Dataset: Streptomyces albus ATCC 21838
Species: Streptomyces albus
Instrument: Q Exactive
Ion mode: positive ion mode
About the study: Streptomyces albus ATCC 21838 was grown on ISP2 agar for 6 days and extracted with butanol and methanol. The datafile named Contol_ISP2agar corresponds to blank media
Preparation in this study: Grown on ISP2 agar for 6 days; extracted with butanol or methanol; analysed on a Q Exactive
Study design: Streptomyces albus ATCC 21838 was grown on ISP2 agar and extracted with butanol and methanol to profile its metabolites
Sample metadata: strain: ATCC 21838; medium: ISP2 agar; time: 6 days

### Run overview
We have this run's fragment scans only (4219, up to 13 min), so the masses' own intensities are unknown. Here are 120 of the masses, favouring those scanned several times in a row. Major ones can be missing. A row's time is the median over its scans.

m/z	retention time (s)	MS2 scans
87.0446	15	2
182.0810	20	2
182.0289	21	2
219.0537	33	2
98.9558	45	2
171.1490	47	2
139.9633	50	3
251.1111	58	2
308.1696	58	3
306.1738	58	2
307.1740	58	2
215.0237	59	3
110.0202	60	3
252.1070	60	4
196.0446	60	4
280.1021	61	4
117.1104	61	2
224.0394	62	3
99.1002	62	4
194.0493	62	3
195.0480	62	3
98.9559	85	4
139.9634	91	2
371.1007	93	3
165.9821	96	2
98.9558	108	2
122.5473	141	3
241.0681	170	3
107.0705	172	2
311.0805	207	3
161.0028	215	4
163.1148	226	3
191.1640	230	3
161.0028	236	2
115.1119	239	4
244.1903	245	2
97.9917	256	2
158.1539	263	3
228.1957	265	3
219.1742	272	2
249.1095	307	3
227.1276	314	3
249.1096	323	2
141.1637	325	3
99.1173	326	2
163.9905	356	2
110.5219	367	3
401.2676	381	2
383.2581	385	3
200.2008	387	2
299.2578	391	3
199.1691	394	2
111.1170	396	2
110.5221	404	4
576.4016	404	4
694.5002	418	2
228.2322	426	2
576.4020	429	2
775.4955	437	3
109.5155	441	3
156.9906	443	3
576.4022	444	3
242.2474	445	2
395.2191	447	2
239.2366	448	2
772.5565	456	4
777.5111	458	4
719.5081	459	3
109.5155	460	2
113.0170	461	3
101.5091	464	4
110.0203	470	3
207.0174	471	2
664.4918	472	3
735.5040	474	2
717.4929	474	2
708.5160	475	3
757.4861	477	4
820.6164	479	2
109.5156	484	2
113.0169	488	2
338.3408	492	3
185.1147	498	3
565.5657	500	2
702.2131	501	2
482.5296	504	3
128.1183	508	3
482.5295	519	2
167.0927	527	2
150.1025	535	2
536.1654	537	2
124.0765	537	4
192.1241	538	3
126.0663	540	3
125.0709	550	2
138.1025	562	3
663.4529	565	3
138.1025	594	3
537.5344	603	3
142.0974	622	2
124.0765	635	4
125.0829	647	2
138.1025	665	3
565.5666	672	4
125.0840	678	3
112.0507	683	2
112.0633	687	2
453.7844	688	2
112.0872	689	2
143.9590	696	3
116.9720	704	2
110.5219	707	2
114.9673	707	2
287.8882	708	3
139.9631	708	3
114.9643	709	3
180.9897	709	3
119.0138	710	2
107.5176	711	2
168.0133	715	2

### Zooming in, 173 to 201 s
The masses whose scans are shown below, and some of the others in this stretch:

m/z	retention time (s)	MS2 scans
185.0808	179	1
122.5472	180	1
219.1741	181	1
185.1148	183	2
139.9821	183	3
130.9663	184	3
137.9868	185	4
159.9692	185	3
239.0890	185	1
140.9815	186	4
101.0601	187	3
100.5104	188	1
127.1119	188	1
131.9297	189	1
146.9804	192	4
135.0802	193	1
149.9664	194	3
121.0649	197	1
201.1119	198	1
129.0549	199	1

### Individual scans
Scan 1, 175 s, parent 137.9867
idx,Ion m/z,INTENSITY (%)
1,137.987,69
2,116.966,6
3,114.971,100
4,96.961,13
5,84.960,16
Likely inorganic or metal-containing ion.

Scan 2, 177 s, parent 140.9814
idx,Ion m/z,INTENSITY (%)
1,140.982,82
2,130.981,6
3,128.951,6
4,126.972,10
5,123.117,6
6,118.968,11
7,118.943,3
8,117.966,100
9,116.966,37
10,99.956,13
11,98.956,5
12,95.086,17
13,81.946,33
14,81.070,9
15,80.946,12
Likely inorganic or metal-containing ion.

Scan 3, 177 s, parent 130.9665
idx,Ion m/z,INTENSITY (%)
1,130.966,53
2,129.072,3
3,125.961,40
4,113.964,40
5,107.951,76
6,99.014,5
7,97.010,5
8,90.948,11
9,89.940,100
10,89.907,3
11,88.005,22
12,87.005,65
Likely inorganic or metal-containing ion.

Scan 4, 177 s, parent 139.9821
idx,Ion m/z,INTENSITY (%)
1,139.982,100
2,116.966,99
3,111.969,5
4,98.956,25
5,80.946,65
Likely inorganic or metal-containing ion.

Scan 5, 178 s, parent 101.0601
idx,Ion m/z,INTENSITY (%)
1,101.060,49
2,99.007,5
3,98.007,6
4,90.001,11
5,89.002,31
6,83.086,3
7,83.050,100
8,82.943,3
Ion C5H9O2+, likely [M+H]+ of C5H8O2; structure open.
Annotated peaks: 101.060 C5H9O2+ (precursor); 83.050 C5H7O+ loss of H2O
Structure candidates for C5H8O2 [M+H]+, most likely first: 0.14 Glutaraldehyde, O=CCCCC=O; 0.03 3,3-Dimethylacrylic acid, CC(C)=CC(=O)O; 0.83 other

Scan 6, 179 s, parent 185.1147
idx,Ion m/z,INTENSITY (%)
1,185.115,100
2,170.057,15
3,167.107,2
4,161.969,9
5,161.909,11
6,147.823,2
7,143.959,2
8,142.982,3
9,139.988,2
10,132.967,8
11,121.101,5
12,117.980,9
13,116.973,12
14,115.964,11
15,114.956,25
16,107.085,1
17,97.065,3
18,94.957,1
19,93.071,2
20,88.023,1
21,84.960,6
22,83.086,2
Likely inorganic or metal-containing ion.

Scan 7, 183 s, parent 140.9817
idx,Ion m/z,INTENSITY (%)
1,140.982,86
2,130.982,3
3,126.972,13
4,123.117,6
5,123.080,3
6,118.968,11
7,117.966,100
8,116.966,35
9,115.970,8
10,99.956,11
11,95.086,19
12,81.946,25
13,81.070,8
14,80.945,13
Likely inorganic or metal-containing ion.

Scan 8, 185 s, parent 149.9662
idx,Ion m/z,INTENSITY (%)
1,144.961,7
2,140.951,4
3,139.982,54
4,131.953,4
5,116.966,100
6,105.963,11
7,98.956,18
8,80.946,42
Likely inorganic or metal-containing ion.

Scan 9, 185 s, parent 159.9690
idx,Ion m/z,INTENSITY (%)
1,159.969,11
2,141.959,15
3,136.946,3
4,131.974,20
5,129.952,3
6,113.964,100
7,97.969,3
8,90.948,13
Likely inorganic or metal-containing ion.

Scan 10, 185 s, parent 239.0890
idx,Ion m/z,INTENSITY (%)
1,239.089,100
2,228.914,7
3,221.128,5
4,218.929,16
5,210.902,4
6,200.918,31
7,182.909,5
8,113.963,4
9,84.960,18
Likely inorganic or metal-containing ion.

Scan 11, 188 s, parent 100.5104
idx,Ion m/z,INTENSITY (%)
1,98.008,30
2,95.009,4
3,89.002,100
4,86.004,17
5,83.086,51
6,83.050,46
No confident match or formula.

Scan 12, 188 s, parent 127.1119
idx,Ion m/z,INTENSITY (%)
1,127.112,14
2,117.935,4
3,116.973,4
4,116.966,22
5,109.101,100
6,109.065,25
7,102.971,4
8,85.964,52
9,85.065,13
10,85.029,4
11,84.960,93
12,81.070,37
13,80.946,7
Ion formula C8H15O+; adduct and structure open. Much of the strong signal is not assigned to this ion.

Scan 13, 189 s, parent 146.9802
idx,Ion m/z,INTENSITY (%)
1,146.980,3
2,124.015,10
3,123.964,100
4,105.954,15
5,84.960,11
Likely inorganic or metal-containing ion.

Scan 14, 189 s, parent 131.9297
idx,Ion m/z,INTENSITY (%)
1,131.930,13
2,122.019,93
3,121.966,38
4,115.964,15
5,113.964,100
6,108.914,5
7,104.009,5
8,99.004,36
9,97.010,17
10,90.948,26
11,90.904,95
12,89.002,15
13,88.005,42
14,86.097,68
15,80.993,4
Reads as iron adduct ion (FeC2H3NCl+).

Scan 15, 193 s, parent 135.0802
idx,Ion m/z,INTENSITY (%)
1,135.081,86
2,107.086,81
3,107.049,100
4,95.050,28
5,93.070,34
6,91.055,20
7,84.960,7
Ion formula C9H11O+; adduct and structure open.
Annotated peaks: 135.081 C9H11O+ (precursor); 107.086 C8H11+ loss of CO; 107.049 C7H7O+ loss of C2H4; 95.050 C6H7O+ loss of C3H4; 93.070 C7H9+ loss of C2H2O; 91.055 C7H7+ loss of C2H4O

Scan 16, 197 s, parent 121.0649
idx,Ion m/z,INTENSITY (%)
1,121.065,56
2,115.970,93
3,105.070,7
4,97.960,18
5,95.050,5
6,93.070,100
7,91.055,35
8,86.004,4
Ion formula C8H9O+; adduct and structure open.
Annotated peaks: 121.065 C8H9O+ (precursor); 95.050 C6H7O+ loss of C2H2; 93.070 C7H9+ loss of CO; 91.055 C7H7+ loss of CH2O

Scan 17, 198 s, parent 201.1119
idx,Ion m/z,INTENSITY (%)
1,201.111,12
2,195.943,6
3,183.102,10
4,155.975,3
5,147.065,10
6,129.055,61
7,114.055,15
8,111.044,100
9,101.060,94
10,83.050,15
Ion formula C10H17O4+; adduct and structure open.
Annotated peaks: 201.111 C10H17O4+ (precursor); 183.102 C10H15O3+ loss of H2O; 147.065 C6H11O4+ loss of C4H6; 129.055 C6H9O3+ loss of C4H8O; 111.044 C6H7O2+ loss of C4H10O2; 101.060 C5H9O2+; 83.050 C5H7O+

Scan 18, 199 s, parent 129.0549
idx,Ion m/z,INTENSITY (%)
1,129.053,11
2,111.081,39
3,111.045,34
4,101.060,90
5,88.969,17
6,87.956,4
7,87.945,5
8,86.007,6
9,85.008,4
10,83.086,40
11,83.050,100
Ion formula C6H9O3+; adduct and structure open. Possibly formed in the source.
Annotated peaks: 129.053 C6H9O3+ (precursor); 111.045 C6H7O2+ loss of H2O; 101.060 C5H9O2+ loss of CO; 83.050 C5H7O+ loss of CH2O2

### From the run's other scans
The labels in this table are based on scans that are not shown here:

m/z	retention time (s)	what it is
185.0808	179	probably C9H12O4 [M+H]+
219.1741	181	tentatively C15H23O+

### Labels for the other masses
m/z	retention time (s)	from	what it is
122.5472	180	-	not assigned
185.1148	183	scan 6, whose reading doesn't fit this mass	not assigned
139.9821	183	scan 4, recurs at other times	probably an inorganic or metal-containing ion (perhaps background, or a peak's tail)
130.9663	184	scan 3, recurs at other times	probably an inorganic or metal-containing ion (perhaps background, or a peak's tail)
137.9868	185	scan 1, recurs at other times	probably an inorganic or metal-containing ion (perhaps background, or a peak's tail)
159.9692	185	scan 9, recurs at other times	probably an inorganic or metal-containing ion (perhaps background, or a peak's tail)
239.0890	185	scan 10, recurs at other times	probably an inorganic or metal-containing ion (perhaps background, or a peak's tail)
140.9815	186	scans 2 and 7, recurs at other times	probably an inorganic or metal-containing ion (perhaps background, or a peak's tail)
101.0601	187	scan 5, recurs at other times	probably C5H8O2 [M+H]+ (perhaps background, or a peak's tail)
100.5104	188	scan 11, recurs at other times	not assigned (perhaps background, or a peak's tail)
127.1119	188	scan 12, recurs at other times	probably C8H15O+ (the spectrum may be mixed) (perhaps background, or a peak's tail)
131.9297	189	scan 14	probably an iron adduct ion
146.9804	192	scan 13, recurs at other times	probably an inorganic or metal-containing ion (perhaps background, or a peak's tail)
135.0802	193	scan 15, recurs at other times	C9H11O+ (perhaps background, or a peak's tail)
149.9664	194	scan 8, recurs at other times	probably an inorganic or metal-containing ion (perhaps background, or a peak's tail)
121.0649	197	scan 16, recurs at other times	C8H9O+ (perhaps background, or a peak's tail)
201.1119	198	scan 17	C10H17O4+
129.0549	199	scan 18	C6H9O3+